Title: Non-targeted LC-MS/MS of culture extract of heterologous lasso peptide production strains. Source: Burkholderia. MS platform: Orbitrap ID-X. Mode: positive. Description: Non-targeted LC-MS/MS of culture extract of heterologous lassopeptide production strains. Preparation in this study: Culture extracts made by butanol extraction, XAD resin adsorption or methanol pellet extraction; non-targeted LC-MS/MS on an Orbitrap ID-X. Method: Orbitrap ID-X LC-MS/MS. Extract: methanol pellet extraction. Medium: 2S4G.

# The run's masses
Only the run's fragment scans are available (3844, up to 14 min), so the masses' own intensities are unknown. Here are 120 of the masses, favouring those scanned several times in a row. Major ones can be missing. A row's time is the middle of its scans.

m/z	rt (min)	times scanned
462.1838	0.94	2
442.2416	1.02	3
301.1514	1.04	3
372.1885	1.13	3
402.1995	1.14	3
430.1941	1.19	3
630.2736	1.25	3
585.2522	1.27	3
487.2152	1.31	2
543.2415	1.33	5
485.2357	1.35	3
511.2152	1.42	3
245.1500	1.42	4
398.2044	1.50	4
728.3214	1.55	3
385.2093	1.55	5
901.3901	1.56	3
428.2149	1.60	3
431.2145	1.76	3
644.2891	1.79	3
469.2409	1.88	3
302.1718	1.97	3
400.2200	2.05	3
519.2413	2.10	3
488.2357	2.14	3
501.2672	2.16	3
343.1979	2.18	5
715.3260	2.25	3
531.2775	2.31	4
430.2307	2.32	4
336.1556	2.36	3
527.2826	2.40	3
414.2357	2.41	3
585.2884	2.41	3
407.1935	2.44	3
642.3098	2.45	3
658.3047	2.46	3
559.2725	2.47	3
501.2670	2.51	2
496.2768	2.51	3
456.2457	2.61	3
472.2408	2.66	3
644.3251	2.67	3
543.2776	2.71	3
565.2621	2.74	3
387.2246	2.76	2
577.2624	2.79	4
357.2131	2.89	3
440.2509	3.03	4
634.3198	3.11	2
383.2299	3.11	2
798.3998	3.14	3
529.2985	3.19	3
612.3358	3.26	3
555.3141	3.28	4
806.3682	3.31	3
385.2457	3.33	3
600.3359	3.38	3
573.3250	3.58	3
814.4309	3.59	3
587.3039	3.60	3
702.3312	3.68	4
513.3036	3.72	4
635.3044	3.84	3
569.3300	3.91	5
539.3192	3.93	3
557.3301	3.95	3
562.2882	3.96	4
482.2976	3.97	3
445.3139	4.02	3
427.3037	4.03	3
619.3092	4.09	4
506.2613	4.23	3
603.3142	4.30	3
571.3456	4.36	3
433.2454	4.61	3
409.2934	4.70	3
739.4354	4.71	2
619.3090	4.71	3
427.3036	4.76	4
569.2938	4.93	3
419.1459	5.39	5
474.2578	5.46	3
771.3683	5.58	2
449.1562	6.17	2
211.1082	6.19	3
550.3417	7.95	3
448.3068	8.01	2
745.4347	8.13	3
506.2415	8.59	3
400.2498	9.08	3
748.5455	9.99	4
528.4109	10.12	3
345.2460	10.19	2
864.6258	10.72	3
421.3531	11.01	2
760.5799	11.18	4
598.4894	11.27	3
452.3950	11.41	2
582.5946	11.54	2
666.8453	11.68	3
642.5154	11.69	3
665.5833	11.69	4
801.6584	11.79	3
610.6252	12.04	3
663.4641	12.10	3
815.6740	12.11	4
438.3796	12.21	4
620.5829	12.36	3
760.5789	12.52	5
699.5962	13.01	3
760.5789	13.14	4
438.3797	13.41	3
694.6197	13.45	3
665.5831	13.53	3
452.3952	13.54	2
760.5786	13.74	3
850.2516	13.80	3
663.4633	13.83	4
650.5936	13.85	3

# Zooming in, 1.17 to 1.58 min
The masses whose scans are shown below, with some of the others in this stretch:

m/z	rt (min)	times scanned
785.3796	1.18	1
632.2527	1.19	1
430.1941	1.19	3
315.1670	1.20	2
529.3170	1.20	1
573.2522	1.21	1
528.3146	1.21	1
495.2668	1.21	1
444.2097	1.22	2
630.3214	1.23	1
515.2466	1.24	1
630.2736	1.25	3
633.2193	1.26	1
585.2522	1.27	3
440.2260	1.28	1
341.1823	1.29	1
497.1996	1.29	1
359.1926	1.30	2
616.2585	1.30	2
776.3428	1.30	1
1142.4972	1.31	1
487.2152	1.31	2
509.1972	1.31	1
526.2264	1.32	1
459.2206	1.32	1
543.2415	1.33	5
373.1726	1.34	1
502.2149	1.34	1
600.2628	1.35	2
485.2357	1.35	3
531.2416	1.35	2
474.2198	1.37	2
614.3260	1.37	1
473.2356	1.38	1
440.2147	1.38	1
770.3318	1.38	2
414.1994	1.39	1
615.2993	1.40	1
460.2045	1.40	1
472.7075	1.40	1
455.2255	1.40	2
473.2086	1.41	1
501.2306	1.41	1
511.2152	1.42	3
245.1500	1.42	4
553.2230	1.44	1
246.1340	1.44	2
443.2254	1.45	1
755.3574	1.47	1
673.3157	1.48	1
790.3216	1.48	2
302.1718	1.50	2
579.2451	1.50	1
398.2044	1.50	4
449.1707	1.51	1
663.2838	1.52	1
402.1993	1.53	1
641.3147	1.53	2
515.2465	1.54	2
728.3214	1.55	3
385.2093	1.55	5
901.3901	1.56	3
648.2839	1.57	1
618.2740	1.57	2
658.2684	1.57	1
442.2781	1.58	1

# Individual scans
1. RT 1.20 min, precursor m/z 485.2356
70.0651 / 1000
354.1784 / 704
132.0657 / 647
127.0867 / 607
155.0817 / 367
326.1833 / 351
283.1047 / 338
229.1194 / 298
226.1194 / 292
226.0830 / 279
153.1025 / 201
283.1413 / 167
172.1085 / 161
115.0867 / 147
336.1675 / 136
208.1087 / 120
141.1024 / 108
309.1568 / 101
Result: C20H33N6O8+; most likely C20H32N6O8 as [M+H]+. No structure assigned.
Fragment ions: 70.0651: C4H8N+; 115.0867: C5H11N2O+; 127.0867: C6H11N2O+; 132.0657: C5H10NO3+; 141.1024: C7H13N2O+; 153.1025: C8H13N2O+; 155.0817: C7H11N2O2+; 172.1085: C7H14N3O2+; 208.1087: C10H14N3O2+; 226.0830: C9H12N3O4+; 226.1194: C10H16N3O3+; 229.1194: C11H13N6+; 309.1568: C14H21N4O4+ loss of C6H12N2O4; 326.1833: C14H24N5O4+ loss of C6H9NO4; 336.1675: C15H22N5O4+ loss of C5H11NO4

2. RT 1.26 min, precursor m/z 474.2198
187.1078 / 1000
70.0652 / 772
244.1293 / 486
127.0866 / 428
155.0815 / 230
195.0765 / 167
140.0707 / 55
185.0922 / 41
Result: Candidate ion formulas, none certain: C19H32N5O9+, score 0.54. The first would be C19H31N5O9 as [M+H]+. Assuming C19H32N5O9+: assigned ions: 244.1293 C10H18N3O4+, 195.0765 C9H11N2O3+, 187.1078 C8H15N2O3+, 185.0922 C8H13N2O3+, 155.0815 C7H11N2O2+, 140.0707 C7H10NO2+, 127.0866 C6H11N2O+, 70.0652 C4H8N+.

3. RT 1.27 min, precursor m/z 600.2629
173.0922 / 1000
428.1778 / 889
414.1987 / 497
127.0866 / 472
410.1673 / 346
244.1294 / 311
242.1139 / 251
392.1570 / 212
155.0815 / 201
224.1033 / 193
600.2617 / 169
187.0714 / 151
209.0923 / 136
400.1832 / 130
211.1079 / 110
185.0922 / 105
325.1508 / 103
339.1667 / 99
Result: By mass alone: 173.0922 C7H13N2O3+, 155.0815 C7H11N2O2+, 127.0866 C6H11N2O+.

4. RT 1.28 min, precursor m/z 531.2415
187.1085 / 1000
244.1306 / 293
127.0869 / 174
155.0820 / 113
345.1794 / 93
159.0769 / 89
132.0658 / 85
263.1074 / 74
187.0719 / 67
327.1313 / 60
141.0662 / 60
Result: C21H35N6O10+; most likely C21H34N6O10 as [M+H]+. No structure assigned. Class: Polypeptides.
Fragment ions: 127.0869: C6H11N2O+; 132.0658: C5H10NO3+; 141.0662: C6H9N2O2+; 155.0820: C7H11N2O2+; 159.0769: C6H11N2O3+; 187.1085: C8H15N2O3+

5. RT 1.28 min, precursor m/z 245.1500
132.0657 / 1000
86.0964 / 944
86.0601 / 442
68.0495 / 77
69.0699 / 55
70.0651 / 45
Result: Likely CC(C)CC(N)C(=O)N1CC(O)CC1C(=O)O or a close isomer (C11H20N2O4, [M+H]+). Class: Carboxylic acids and derivatives.
Fragment ions: 68.0495: C4H6N+ loss of C7H15NO4; 69.0699: C5H9+ loss of C6H12N2O4; 70.0651: C4H8N+ loss of C7H13NO4; 86.0601: C4H8NO+ loss of C7H13NO3; 86.0964: C5H12N+ loss of C6H9NO4; 132.0657: C5H10NO3+ loss of C6H11NO

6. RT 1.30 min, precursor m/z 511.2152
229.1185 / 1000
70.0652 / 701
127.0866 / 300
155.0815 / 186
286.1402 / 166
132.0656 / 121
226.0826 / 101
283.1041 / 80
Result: Best ion formula, uncertain: C21H31N6O9+.
Fragment ions: 70.0652: C4H8N+; 127.0866: C6H11N2O+; 132.0656: C5H10NO3+; 155.0815: C7H11N2O2+; 226.0826: C9H12N3O4+; 229.1185: C10H17N2O4+; 283.1041: C11H15N4O5+; 286.1402: C12H20N3O5+

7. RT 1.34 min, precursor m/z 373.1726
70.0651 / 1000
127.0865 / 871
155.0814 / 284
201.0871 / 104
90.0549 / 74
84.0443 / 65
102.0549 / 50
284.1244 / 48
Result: C15H25N4O7+; most likely C15H24N4O7 as [M+H]+. No structure assigned. Class: Polypeptides.
Candidates for C15H24N4O7 [M+H]+, with the chance of each: CC(NC(=O)C(CCC(=O)O)NC(=O)C1CCCN1C(=O)CN)C(=O)O (in silico) 0.08; CC(NC(=O)CNC(=O)C1CCCN1C(=O)C(N)CCC(=O)O)C(=O)O (in silico) 0.03; none of these 0.89
Fragment ions: 70.0651: C4H8N+; 84.0443: C4H6NO+; 90.0549: C3H8NO2+; 102.0549: C4H8NO2+; 127.0865: C6H11N2O+; 155.0814: C7H11N2O2+; 201.0871: C8H13N2O4+ loss of C7H12N2O3; 284.1244: C12H18N3O5+ loss of C3H7NO2

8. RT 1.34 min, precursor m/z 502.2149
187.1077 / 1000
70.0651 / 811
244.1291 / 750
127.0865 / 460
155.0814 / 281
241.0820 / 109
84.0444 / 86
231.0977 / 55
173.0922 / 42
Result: Candidate ion formulas, none certain: C20H32N5O10+, score 0.53. The first would be C20H31N5O10 as [M+H]+. Assuming C20H32N5O10+: peaks explained: 244.1291 C10H18N3O4+, 241.0820 C10H13N2O5+, 231.0977 C9H15N2O5+, 187.1077 C8H15N2O3+, 173.0922 C7H13N2O3+, 155.0814 C7H11N2O2+, 127.0865 C6H11N2O+, 84.0444 C4H6NO+, 70.0651 C4H8N+.

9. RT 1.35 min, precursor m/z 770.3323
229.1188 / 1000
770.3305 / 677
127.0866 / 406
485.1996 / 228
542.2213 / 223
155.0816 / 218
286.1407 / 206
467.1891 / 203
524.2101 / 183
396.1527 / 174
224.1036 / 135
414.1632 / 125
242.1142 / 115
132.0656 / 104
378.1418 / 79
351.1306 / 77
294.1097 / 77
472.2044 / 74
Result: By mass alone: 155.0816 C7H11N2O2+, 132.0656 C5H10NO3+, 127.0866 C6H11N2O+.

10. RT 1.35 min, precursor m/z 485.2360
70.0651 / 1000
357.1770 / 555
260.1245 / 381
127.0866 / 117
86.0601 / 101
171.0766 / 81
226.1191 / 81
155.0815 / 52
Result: C20H33N6O8+; most likely C20H32N6O8 as [M+H]+. No structure assigned. Class: Polypeptides.
Fragment ions: 70.0651: C4H8N+; 86.0601: C4H8NO+; 127.0866: C6H11N2O+; 155.0815: C7H11N2O2+; 171.0766: C7H11N2O3+; 226.1191: C10H16N3O3+; 260.1245: C10H18N3O5+; 357.1770: C15H25N4O6+ loss of C5H8N2O2

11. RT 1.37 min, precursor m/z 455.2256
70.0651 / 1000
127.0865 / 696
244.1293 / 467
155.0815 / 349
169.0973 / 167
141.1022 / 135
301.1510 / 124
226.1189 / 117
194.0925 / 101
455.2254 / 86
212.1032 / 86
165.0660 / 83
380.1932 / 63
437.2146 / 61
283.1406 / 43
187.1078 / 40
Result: C19H31N6O7+; most likely C19H30N6O7 as [M+H]+. No structure assigned. Class: Polypeptides.
Candidates for C19H30N6O7 [M+H]+, with the chance of each: CC(NC(=O)C1CCCN1C(=O)CNC(=O)C1CCCN1C(=O)CN)C(=O)NCC(=O)O (in silico) 0.19; none of these 0.81
Fragment ions: 70.0651: C4H8N+; 127.0865: C6H11N2O+; 141.1022: C7H13N2O+; 155.0815: C7H11N2O2+; 165.0660: C8H9N2O2+; 169.0973: C8H13N2O2+; 187.1078: C8H15N2O3+; 194.0925: C9H12N3O2+; 212.1032: C9H14N3O3+; 226.1189: C10H16N3O3+; 244.1293: C10H18N3O4+; 283.1406: C12H19N4O4+ loss of C7H12N2O3; 301.1510: C12H21N4O5+ loss of C7H10N2O2; 380.1932: C17H26N5O5+ loss of C2H5NO2; 437.2146: C19H29N6O6+ loss of H2O; 455.2254: C19H31N6O7+ (precursor)

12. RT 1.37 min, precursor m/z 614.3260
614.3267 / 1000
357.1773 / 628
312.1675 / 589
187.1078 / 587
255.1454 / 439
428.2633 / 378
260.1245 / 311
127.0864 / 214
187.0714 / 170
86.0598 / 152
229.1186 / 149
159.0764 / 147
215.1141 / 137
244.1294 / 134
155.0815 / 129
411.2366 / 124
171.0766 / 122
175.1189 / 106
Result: By mass alone: 171.0766 C7H11N2O3+, 159.0764 C6H11N2O3+, 155.0815 C7H11N2O2+, 127.0864 C6H11N2O+, 86.0598 C4H8NO+.

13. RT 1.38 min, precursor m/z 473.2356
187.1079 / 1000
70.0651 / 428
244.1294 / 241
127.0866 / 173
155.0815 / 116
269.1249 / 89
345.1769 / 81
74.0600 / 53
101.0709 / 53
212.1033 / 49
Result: C19H33N6O8+; most likely C19H32N6O8 as [M+H]+. No structure assigned. Class: Polypeptides.
Fragment ions: 70.0651: C4H8N+; 74.0600: C3H8NO+; 101.0709: C4H9N2O+; 127.0866: C6H11N2O+; 155.0815: C7H11N2O2+; 187.1079: C8H15N2O3+; 212.1033: C9H14N3O3+; 244.1294: C10H18N3O4+; 269.1249: C11H17N4O4+; 345.1769: C14H25N4O6+ loss of C5H8N2O2

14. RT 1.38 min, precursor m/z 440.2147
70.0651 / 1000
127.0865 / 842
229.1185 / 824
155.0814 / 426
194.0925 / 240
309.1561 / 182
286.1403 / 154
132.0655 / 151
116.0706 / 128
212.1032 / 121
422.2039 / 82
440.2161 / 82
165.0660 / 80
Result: C19H30N5O7+; most likely C19H29N5O7 as [M+H]+. No structure assigned.
Candidates for C19H29N5O7 [M+H]+, with the chance of each: NCC(=O)N1CCCC1C(=O)NCC(=O)N1CCCC1C(=O)N1CC(O)CC1C(=O)O (in silico) 0.21; none of these 0.79
Fragment ions: 70.0651: C4H8N+; 116.0706: C5H10NO2+; 127.0865: C6H11N2O+; 132.0655: C5H10NO3+; 155.0814: C7H11N2O2+; 165.0660: C8H9N2O2+; 194.0925: C9H12N3O2+; 212.1032: C9H14N3O3+; 229.1185: C10H17N2O4+; 286.1403: C12H20N3O5+ loss of C7H10N2O2; 309.1561: C14H21N4O4+ loss of C5H9NO3; 422.2039: C19H28N5O6+ loss of H2O; 440.2161: C19H30N5O7+ (precursor)

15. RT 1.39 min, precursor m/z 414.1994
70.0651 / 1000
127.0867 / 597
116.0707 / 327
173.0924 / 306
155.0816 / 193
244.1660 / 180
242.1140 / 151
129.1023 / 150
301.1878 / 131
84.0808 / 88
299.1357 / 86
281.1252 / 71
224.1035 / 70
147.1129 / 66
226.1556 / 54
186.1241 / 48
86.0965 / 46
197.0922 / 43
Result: Best ion formula, uncertain: C17H28N5O7+.
Fragment ions: 70.0651: C4H8N+; 84.0808: C5H10N+; 86.0965: C5H12N+; 116.0707: C5H10NO2+; 127.0867: C6H11N2O+; 129.1023: C6H13N2O+; 147.1129: C6H15N2O2+; 155.0816: C7H11N2O2+; 173.0924: C7H13N2O3+; 186.1241: C8H16N3O2+; 197.0922: C9H13N2O3+; 224.1035: C10H14N3O3+ loss of C7H14N2O4; 226.1556: C11H20N3O2+ loss of C6H8N2O5; 242.1140: C10H16N3O4+ loss of C7H12N2O3; 244.1660: C11H22N3O3+ loss of C6H6N2O4; 281.1252: C12H17N4O4+ loss of C5H11NO3; 299.1357: C12H19N4O5+ loss of C5H9NO2; 301.1878: C13H25N4O4+ loss of C4H3NO3

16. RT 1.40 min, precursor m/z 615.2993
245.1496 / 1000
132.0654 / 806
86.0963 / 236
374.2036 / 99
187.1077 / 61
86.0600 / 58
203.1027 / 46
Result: By mass alone: 132.0654 C5H10NO3+, 86.0963 C5H12N+, 86.0600 C4H8NO+.

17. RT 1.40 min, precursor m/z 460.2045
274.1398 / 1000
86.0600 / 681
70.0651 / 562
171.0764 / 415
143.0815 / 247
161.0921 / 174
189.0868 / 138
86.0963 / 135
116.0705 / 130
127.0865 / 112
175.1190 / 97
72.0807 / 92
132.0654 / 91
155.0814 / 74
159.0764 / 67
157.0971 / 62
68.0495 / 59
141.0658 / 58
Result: Best ion formula, uncertain: C18H30N5O9+.
Fragment ions: 68.0495: C4H6N+; 70.0651: C4H8N+; 72.0807: C4H10N+; 86.0600: C4H8NO+; 86.0963: C5H12N+; 116.0705: C5H10NO2+; 127.0865: C6H11N2O+; 132.0654: C5H10NO3+; 141.0658: C6H9N2O2+; 143.0815: C6H11N2O2+; 155.0814: C7H11N2O2+; 157.0971: C7H13N2O2+; 159.0764: C6H11N2O3+; 161.0921: C6H13N2O3+; 171.0764: C7H11N2O3+; 175.1190: C6H15N4O2+; 189.0868: C7H13N2O4+; 274.1398: C11H20N3O5+ loss of C7H10N2O4

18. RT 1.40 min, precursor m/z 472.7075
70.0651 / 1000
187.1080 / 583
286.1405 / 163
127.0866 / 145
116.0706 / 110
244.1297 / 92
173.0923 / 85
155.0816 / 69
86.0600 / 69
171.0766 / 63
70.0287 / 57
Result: By mass alone: 173.0923 C7H13N2O3+, 171.0766 C7H11N2O3+, 155.0816 C7H11N2O2+, 127.0866 C6H11N2O+, 116.0706 C5H10NO2+, 86.0600 C4H8NO+, 70.0651 C4H8N+, 70.0287 C3H4NO+.

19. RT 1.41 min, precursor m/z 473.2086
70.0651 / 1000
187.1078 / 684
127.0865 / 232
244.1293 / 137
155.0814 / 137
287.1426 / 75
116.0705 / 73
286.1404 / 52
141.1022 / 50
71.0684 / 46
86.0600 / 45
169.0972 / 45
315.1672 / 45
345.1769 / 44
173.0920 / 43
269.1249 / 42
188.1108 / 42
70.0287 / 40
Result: By mass alone: 155.0814 C7H11N2O2+, 141.1022 C7H13N2O+, 127.0865 C6H11N2O+, 116.0705 C5H10NO2+, 70.0651 C4H8N+.

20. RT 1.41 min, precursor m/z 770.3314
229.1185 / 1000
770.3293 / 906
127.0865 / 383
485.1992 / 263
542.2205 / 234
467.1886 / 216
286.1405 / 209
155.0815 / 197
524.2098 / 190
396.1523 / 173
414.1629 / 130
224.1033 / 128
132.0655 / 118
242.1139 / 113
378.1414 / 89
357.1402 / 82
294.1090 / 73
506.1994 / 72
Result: By mass alone: 155.0815 C7H11N2O2+, 132.0655 C5H10NO3+, 127.0865 C6H11N2O+.

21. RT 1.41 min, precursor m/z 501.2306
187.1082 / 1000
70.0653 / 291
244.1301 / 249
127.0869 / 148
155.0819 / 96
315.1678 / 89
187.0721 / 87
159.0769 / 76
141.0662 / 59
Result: C20H33N6O9+; most likely C20H32N6O9 as [M+H]+. No structure assigned. Class: Polypeptides.
Fragment ions: 70.0653: C4H8N+; 127.0869: C6H11N2O+; 141.0662: C6H9N2O2+; 155.0819: C7H11N2O2+; 159.0769: C6H11N2O3+; 187.1082: C8H15N2O3+; 244.1301: C10H18N3O4+

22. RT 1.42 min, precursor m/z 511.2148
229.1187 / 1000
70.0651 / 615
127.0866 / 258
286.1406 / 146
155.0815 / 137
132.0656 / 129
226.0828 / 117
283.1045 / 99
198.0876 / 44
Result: Best ion formula, uncertain: C21H31N6O9+.
Fragment ions: 70.0651: C4H8N+; 127.0866: C6H11N2O+; 132.0656: C5H10NO3+; 155.0815: C7H11N2O2+; 198.0876: C8H12N3O3+; 226.0828: C9H12N3O4+; 229.1187: C10H17N2O4+; 283.1045: C11H15N4O5+; 286.1406: C12H20N3O5+

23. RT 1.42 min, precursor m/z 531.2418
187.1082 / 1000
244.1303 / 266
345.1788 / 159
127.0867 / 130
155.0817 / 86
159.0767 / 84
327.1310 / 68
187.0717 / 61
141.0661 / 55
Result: C21H35N6O10+; most likely C21H34N6O10 as [M+H]+. No structure assigned. Class: Polypeptides.
Fragment ions: 127.0867: C6H11N2O+; 141.0661: C6H9N2O2+; 155.0817: C7H11N2O2+; 159.0767: C6H11N2O3+; 187.0717: C7H11N2O4+; 187.1082: C8H15N2O3+; 327.1310: C13H19N4O6+

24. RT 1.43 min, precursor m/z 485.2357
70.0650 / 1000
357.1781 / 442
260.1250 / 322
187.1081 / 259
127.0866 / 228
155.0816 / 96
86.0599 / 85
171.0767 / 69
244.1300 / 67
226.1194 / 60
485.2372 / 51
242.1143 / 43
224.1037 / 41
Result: C20H33N6O8+; most likely C20H32N6O8 as [M+H]+. No structure assigned. Class: Polypeptides.
Fragment ions: 70.0650: C4H8N+; 86.0599: C4H8NO+; 127.0866: C6H11N2O+; 155.0816: C7H11N2O2+; 171.0767: C7H11N2O3+; 187.1081: C8H15N2O3+; 224.1037: C10H14N3O3+; 226.1194: C10H16N3O3+; 242.1143: C10H16N3O4+; 244.1300: C10H18N3O4+; 260.1250: C10H18N3O5+; 485.2372: C20H33N6O8+ (precursor)

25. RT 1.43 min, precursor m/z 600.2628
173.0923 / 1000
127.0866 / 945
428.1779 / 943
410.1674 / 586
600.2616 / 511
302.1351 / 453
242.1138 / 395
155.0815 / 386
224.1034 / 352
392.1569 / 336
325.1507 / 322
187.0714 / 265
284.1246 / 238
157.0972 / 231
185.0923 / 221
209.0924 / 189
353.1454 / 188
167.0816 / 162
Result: By mass alone: 173.0923 C7H13N2O3+, 167.0816 C8H11N2O2+, 157.0972 C7H13N2O2+, 155.0815 C7H11N2O2+, 127.0866 C6H11N2O+. Candidate ion formulas, none certain: C23H42N3O15+, score 0.32.

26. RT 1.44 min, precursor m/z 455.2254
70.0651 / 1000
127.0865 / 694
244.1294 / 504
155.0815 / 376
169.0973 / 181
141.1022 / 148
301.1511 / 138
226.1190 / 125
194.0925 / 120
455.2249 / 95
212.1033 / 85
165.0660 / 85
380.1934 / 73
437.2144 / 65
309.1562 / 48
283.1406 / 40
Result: Comes out with scan 13, and the two masses fit one molecule, C19H32N6O8, as [M+H]+ there and [M+H-H2O]+ here. That would make the ion C19H31N6O7+.
Candidates for C19H30N6O7 [M+H]+, with the chance of each: CC(NC(=O)C1CCCN1C(=O)CNC(=O)C1CCCN1C(=O)CN)C(=O)NCC(=O)O (in silico) 0.19; none of these 0.81
Fragment ions: 70.0651: C4H8N+; 127.0865: C6H11N2O+; 141.1022: C7H13N2O+; 155.0815: C7H11N2O2+; 165.0660: C8H9N2O2+; 169.0973: C8H13N2O2+; 194.0925: C9H12N3O2+; 212.1033: C9H14N3O3+; 226.1190: C10H16N3O3+; 244.1294: C10H18N3O4+; 283.1406: C12H19N4O4+ loss of C7H12N2O3; 301.1511: C12H21N4O5+ loss of C7H10N2O2; 309.1562: C14H21N4O4+ loss of C5H10N2O3; 380.1934: C17H26N5O5+ loss of C2H5NO2; 437.2144: C19H29N6O6+ loss of H2O; 455.2249: C19H31N6O7+ (precursor)

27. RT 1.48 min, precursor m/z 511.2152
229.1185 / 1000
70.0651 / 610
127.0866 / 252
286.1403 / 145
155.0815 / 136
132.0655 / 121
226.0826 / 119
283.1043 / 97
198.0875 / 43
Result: Best ion formula, uncertain: C21H31N6O9+.
Fragment ions: 70.0651: C4H8N+; 127.0866: C6H11N2O+; 132.0655: C5H10NO3+; 155.0815: C7H11N2O2+; 198.0875: C8H12N3O3+; 226.0826: C9H12N3O4+; 229.1185: C10H17N2O4+; 283.1043: C11H15N4O5+; 286.1403: C12H20N3O5+

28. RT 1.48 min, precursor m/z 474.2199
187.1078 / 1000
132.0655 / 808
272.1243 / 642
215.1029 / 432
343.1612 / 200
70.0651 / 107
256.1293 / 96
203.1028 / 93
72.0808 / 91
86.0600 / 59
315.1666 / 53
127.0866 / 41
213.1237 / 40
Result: By mass alone: 132.0655 C5H10NO3+, 86.0600 C4H8NO+, 72.0808 C4H10N+, 70.0651 C4H8N+.

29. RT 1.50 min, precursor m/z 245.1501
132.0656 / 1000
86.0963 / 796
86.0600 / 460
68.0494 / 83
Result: Ion formula C11H21N2O4+; adduct and structure open. Class: Carboxylic acids and derivatives.
Fragment ions: 68.0494: C4H6N+ loss of C7H15NO4; 86.0600: C4H8NO+ loss of C7H13NO3; 86.0963: C5H12N+ loss of C6H9NO4; 132.0656: C5H10NO3+ loss of C6H11NO

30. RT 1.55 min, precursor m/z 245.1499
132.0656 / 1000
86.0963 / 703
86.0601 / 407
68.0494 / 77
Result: Ion formula C11H21N2O4+; adduct and structure open. Class: Carboxylic acids and derivatives.
Fragment ions: 68.0494: C4H6N+ loss of C7H15NO4; 86.0601: C4H8NO+ loss of C7H13NO3; 86.0963: C5H12N+ loss of C6H9NO4; 132.0656: C5H10NO3+ loss of C6H11NO

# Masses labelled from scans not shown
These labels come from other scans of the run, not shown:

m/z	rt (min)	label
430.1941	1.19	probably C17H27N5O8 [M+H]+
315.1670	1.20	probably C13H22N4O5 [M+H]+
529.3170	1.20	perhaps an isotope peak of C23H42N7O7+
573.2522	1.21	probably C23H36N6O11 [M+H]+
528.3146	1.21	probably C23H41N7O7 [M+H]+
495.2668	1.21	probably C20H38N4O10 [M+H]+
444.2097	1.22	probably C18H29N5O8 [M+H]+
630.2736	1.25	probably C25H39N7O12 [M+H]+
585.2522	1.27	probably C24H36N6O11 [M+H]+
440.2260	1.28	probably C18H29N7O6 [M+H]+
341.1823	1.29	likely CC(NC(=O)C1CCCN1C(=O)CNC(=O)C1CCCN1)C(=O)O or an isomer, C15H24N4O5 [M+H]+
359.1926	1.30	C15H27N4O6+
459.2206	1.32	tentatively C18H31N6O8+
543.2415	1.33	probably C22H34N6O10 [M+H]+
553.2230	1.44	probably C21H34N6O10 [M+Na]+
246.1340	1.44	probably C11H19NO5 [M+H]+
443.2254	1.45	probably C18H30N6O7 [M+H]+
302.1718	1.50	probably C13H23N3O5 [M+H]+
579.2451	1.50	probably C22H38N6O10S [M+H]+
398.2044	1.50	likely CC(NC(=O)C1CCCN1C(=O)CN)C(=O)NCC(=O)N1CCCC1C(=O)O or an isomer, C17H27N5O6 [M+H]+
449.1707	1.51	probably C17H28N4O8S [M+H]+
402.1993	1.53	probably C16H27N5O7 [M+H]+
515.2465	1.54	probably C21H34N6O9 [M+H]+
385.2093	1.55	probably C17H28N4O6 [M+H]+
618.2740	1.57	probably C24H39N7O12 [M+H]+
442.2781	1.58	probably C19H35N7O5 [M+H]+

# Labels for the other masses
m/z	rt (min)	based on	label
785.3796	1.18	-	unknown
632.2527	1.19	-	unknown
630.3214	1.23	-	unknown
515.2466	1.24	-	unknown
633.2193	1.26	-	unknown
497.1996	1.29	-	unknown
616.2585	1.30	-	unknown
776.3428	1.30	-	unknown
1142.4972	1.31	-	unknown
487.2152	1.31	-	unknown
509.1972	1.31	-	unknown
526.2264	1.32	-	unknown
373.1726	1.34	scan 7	probably C15H24N4O7 [M+H]+
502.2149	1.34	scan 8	unknown
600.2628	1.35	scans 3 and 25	unknown
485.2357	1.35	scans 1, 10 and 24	probably C20H32N6O8 [M+H]+
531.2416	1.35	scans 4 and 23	probably C21H34N6O10 [M+H]+
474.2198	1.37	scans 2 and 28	unknown
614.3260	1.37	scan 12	unknown
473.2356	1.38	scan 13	probably C19H32N6O8 [M+H]+
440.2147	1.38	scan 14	probably C19H29N5O7 [M+H]+
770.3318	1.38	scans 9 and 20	unknown
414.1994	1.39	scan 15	tentatively C17H28N5O7+
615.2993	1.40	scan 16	unknown
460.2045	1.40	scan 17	tentatively C18H30N5O9+
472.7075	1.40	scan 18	unknown
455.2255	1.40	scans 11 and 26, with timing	probably [M+H-H2O]+ of the molecule that gives 473.2356 (C19H32N6O8)
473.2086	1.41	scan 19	unknown
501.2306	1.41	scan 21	probably C20H32N6O9 [M+H]+
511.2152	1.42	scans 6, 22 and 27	tentatively C21H31N6O9+
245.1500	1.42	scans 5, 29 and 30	likely CC(C)CC(N)C(=O)N1CC(O)CC1C(=O)O or an isomer, C11H20N2O4 [M+H]+
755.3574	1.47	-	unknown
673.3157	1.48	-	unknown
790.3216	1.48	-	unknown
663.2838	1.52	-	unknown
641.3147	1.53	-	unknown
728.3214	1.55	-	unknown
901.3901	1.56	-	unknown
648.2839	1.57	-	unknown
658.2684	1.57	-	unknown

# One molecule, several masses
- At 1.38 min, 2 masses probably come from one molecule, C19H32N6O8: 473.2356 [M+H]+ and 455.2255 [M+H-H2O]+.